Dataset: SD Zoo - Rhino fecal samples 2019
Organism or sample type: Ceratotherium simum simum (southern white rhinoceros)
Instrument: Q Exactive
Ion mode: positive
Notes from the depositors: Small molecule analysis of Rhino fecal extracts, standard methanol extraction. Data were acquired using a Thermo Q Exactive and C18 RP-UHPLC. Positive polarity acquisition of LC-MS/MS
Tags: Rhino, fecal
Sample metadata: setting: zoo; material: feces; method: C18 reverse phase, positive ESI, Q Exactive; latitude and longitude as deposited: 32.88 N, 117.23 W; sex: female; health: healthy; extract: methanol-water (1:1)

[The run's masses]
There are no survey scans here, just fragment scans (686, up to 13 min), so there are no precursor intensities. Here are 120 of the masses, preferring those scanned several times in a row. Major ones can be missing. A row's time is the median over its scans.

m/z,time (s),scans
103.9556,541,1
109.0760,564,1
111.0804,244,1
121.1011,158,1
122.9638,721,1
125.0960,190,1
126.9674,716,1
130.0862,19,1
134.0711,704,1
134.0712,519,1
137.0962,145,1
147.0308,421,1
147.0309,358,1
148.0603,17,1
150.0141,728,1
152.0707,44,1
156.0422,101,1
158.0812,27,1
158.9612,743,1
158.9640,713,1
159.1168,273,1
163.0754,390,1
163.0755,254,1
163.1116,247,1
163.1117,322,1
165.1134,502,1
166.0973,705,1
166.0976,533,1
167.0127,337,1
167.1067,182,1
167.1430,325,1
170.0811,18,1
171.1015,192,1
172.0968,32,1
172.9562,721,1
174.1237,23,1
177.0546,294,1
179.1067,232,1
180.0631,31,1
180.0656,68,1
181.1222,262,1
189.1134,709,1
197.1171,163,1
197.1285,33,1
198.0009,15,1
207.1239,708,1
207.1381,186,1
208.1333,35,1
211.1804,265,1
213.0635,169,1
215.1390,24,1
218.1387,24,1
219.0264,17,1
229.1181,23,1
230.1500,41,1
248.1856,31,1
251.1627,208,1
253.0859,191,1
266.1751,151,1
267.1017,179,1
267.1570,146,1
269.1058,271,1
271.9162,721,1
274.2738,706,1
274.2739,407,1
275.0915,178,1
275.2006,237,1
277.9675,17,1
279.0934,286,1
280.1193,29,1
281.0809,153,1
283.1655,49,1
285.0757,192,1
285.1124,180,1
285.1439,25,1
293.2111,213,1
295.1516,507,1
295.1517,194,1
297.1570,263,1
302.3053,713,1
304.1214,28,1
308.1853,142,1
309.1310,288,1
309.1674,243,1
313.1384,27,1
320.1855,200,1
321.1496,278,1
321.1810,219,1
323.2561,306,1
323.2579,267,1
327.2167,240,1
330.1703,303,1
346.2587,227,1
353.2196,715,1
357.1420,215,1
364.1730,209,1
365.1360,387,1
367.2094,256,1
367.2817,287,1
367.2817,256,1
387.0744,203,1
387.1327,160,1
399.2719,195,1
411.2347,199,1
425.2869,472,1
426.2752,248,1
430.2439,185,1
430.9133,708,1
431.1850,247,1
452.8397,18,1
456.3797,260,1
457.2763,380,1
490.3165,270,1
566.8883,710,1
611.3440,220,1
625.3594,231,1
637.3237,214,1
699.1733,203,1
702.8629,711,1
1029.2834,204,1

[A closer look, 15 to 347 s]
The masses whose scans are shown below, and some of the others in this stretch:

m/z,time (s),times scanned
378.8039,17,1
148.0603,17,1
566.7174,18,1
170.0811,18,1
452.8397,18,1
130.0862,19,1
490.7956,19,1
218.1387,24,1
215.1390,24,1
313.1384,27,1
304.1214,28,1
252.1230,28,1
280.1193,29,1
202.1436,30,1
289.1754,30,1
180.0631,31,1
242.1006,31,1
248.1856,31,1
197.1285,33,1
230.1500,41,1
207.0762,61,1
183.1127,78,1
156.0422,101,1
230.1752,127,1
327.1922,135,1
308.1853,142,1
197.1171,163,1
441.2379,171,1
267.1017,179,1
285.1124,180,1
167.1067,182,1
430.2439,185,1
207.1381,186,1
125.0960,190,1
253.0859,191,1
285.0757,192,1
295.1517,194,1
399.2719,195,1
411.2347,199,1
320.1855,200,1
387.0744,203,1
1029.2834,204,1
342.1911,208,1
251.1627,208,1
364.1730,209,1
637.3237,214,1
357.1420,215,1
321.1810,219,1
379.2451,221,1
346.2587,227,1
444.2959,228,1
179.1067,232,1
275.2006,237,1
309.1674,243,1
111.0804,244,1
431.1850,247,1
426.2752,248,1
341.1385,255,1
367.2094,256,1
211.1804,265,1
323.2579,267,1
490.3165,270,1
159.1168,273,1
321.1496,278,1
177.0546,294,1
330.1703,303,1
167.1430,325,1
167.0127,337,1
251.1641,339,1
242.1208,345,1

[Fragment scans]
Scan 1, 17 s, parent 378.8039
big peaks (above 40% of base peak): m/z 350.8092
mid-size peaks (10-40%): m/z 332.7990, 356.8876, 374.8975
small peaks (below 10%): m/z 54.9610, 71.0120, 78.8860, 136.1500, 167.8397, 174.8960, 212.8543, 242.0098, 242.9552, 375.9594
Likely inorganic or metal-containing ion.

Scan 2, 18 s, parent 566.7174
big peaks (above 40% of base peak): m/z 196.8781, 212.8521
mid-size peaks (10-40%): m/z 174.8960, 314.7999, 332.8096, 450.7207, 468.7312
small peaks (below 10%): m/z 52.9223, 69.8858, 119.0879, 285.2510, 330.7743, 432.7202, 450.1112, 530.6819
Likely inorganic or metal-containing ion.

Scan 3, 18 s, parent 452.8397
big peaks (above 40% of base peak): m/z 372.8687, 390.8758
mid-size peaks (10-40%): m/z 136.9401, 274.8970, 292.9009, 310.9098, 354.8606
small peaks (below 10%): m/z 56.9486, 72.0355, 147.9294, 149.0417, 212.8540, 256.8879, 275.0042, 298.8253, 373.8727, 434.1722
Likely inorganic or metal-containing ion.

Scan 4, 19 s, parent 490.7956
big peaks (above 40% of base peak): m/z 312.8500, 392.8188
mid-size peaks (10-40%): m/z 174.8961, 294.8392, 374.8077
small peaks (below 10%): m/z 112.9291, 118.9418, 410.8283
Likely inorganic or metal-containing ion.

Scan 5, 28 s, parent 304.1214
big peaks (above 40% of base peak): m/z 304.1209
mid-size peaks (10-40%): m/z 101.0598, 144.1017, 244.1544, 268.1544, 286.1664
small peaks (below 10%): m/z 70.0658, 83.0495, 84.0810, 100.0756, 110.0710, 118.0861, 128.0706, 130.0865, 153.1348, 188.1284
Ranked ion formulas (unconfirmed): C13H22NO5S+, score 0.78. Top candidate: [M+H]+ of C13H21NO5S. Assuming C13H22NO5S+: assigned ions: 244.1544 C12H22NO4+, 144.1017 C7H14NO2+, 101.0598 C5H9O2+. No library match.

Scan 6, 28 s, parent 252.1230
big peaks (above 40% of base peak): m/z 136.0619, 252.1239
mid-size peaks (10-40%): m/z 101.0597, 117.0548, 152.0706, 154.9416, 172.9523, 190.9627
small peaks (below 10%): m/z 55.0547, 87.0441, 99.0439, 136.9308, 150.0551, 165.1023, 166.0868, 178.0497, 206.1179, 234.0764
Tentative composition C13H18NO4+. This scan alone may not settle the call.

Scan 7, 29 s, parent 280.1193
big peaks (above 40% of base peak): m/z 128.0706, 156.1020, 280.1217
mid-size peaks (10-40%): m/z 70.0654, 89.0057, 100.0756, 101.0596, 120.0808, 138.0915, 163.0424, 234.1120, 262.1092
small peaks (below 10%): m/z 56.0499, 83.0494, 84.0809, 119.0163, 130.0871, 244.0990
Mass differences fit H2O to 262.1092. By mass alone: 156.1020 C8H14NO2+, 138.0915 C8H12NO+, 128.0706 C6H10NO2+, 101.0596 C5H9O2+, 100.0756 C5H10NO+. No formula scored well. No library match.

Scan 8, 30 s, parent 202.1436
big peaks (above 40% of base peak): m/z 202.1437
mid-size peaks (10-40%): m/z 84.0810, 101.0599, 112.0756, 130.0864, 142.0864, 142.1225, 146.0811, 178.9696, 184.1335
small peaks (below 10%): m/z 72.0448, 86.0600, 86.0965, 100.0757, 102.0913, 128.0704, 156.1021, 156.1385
Mass differences fit H2O to 184.1335, CH2O2 to 156.1385, C4H8 to 146.0811, C2H4O2 to 142.1225. Assigned product ions: 146.0811 C6H12NO3+, 142.1225 C8H16NO+, 142.0864 C7H12NO2+, 130.0864 C6H12NO2+, 112.0756 C6H10NO+, 84.0810 C5H10N+. C10H20NO3+; most likely C10H19NO3 as [M+H]+. No structure assigned.
Structure candidates for C10H19NO3 [M+H]+, most likely first:
- CC(=O)CC(C)NC(C(=O)O)C(C)C, p=0.30
- something else, p=0.70

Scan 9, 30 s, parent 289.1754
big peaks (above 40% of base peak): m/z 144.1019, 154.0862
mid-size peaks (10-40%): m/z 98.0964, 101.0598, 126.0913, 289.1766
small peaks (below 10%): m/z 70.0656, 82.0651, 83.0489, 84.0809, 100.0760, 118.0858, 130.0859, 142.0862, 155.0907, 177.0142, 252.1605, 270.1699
Fragments: 154.0862 C8H12NO2+, 144.1019 C7H14NO2+, 126.0913 C7H12NO+, 101.0598 C5H9O2+. Tentative composition C13H25N2O5+.

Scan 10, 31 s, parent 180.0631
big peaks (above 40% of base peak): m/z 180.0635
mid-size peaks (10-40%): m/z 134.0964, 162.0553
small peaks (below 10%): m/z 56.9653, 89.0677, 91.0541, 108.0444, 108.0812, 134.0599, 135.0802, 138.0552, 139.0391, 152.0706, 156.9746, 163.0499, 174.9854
Composition C7H11NNaO3+; not identified further. Another ion of the same compound would help confirm this.

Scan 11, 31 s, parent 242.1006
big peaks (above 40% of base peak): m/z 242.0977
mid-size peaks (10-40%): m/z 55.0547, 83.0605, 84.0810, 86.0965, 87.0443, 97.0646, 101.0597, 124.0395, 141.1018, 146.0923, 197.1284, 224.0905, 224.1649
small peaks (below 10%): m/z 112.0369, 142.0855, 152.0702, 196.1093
Mass differences fit H2O to 224.0905. By mass alone: 124.0395 C6H6NO2+, 101.0597 C5H9O2+, 87.0443 C4H7O2+, 83.0605 C4H7N2+, 55.0547 C4H7+. No formula scored well. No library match.

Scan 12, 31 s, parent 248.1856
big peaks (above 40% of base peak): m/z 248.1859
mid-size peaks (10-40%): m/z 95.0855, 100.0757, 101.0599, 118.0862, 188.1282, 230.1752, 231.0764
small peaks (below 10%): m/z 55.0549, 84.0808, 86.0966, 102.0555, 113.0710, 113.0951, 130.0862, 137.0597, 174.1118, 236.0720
Mass differences fit H2O to 230.1752. Peaks explained: 230.1752 C12H24NO3+, 118.0862 C5H12NO2+, 101.0599 C5H9O2+. Composition C12H26NO4+; not identified further.

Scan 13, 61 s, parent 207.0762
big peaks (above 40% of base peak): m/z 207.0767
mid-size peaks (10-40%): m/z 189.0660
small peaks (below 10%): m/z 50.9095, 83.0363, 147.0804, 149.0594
Assigned product ions: 189.0660 C10H9N2O2+, 149.0594 C9H9O2+. C10H11N2O3+; most likely C10H10N2O3 as [M+H]+. No structure assigned.

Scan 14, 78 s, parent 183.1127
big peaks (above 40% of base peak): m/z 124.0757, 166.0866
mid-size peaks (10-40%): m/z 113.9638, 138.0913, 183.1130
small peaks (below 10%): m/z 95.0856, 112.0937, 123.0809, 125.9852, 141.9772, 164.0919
Fragments: 166.0866 C9H12NO2+, 138.0913 C8H12NO+, 124.0757 C7H10NO+, 123.0809 C8H11O+. Composition C9H15N2O2+; not identified further.

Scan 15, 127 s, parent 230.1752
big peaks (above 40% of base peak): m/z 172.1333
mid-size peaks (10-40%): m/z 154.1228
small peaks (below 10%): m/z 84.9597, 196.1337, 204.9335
Assigned ions: 196.1337 C11H18NO2+, 172.1333 C9H18NO2+, 154.1228 C9H16NO+. C12H24NO3+; most likely C12H23NO3 as [M+H]+. No structure assigned.

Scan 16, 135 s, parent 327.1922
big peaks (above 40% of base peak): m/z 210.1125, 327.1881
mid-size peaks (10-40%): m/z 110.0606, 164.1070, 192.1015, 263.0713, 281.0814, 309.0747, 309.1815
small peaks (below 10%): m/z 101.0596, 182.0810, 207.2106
Mass differences fit H2O to 309.1815. Ranked ion formulas (unconfirmed): C16H27N2O5+, score 0.62. Top candidate: [M+H]+ of C16H26N2O5. Assuming C16H27N2O5+: assigned product ions: 309.1815 C16H25N2O4+, 210.1125 C11H16NO3+, 192.1015 C11H14NO2+, 110.0606 C6H8NO+. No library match.

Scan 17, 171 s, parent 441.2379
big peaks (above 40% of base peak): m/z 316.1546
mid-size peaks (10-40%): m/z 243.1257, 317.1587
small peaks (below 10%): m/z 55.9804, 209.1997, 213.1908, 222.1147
Ranked ion formulas (unconfirmed): C25H33N2O5+, score 0.12. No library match.

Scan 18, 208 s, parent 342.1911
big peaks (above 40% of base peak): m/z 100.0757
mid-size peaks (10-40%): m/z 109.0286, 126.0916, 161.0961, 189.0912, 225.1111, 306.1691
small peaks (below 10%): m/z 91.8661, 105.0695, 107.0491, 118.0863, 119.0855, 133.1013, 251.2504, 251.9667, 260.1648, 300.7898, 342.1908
C17H28NO6+; most likely C17H27NO6 as [M+H]+. No structure assigned.

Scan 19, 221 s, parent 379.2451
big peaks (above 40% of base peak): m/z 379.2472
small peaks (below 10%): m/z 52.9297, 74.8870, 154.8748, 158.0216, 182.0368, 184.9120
Tentative composition C20H36NaO5+. Another ion of the same compound would help confirm this.

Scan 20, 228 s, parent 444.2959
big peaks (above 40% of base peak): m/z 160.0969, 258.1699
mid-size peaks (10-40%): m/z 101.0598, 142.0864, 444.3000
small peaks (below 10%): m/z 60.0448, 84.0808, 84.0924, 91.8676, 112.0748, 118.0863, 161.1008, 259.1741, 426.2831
Fragment formulas: 258.1699 C13H24NO4+, 160.0969 C7H14NO3+, 142.0864 C7H12NO2+, 101.0598 C5H9O2+. Tentative composition C23H42NO7+.

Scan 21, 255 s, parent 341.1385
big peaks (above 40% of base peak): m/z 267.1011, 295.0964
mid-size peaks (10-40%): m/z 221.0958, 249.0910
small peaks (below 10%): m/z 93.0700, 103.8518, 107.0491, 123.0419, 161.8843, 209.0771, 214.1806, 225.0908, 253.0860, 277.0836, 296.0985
Assigned ions: 295.0964 C18H15O4+, 267.1011 C17H15O3+. Composition C20H21O5+; not identified further.

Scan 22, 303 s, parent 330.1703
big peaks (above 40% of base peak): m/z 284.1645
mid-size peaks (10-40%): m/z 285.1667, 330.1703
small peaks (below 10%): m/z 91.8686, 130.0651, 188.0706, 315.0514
Assigned product ions: 284.1645 C18H22NO2+, 188.0706 C11H10NO2+, 130.0651 C9H8N+. C19H24NO4+; most likely C19H23NO4 as [M+H]+. No structure assigned.
Structure candidates for C19H23NO4 [M+H]+, most likely first:
- O=C(O)C(CC1CCCCC1)N1CC(Oc2ccccc2)=CC1=O, p=0.14
- something else, p=0.86

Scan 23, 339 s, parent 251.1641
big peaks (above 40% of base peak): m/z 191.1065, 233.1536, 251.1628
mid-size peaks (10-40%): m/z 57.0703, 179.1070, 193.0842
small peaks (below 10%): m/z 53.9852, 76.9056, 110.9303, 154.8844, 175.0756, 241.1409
Mass differences fit H2O to 233.1536. By mass alone: 57.0703 C4H9+. No formula scored well. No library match.

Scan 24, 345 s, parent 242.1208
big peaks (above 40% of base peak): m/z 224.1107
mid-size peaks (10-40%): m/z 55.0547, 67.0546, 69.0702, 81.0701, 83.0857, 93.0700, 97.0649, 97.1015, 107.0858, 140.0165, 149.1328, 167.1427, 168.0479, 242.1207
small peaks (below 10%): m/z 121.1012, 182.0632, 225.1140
Assigned ions: 224.1107 C12H18NOS+, 149.1328 C11H17+, 140.0165 C6H6NOS+, 83.0857 C6H11+. C12H20NO2S+; most likely C12H19NO2S as [M+H]+. No structure assigned.

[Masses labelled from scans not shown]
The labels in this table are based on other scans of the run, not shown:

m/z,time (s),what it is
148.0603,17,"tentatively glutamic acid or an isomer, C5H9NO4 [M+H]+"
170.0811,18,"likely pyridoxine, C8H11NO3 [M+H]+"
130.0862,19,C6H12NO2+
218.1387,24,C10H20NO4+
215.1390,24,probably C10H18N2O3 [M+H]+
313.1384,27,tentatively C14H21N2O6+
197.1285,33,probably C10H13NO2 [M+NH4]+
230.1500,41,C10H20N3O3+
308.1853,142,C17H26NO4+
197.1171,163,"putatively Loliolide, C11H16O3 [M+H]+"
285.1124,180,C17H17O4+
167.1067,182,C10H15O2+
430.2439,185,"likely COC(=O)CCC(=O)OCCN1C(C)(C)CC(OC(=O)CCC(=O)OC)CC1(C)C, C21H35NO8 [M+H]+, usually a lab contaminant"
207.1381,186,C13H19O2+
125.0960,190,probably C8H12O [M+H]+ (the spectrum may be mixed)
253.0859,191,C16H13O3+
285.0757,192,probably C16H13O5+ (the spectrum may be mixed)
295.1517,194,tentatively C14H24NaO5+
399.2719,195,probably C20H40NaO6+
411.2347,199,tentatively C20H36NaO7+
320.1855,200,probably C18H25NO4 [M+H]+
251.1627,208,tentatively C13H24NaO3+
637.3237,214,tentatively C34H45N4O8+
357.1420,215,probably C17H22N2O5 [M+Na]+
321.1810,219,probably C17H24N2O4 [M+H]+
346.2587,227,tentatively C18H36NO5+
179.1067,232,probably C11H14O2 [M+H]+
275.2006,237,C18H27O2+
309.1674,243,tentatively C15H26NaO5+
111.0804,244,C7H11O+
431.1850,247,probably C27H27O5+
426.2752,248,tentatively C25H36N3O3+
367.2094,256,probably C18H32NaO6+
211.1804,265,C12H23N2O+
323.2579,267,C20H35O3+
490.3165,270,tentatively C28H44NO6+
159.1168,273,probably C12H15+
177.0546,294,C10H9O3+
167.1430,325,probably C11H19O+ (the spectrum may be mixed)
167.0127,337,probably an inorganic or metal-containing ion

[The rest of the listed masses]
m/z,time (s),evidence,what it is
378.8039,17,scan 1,probably an inorganic or metal-containing ion
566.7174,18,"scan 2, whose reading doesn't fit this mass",no label
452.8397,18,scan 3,probably an inorganic or metal-containing ion
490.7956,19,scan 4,probably an inorganic or metal-containing ion
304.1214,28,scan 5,no label
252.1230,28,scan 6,tentatively C13H18NO4+
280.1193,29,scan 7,no label
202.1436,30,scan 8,probably C10H19NO3 [M+H]+
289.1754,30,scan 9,tentatively C13H25N2O5+
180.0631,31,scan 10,probably C7H11NNaO3+
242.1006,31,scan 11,no label
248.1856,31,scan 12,C12H26NO4+
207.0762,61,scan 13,probably C10H10N2O3 [M+H]+
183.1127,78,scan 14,C9H15N2O2+
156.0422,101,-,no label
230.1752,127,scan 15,probably C12H23NO3 [M+H]+
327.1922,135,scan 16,no label
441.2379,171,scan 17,no label
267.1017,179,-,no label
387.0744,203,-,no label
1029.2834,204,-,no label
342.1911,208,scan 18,probably C17H27NO6 [M+H]+
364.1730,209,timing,probably [M+Na]+ of the molecule that gives 342.1911 (C17H27NO6)
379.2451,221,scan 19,tentatively C20H36NaO5+
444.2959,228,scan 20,tentatively C23H42NO7+
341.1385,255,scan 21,C20H21O5+
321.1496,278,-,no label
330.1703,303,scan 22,probably C19H23NO4 [M+H]+
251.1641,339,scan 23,no label
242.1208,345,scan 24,probably C12H19NO2S [M+H]+

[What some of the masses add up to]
- At 208 s, 2 masses probably come from one molecule, C17H27NO6: 342.1911 [M+H]+ and 364.1730 [M+Na]+.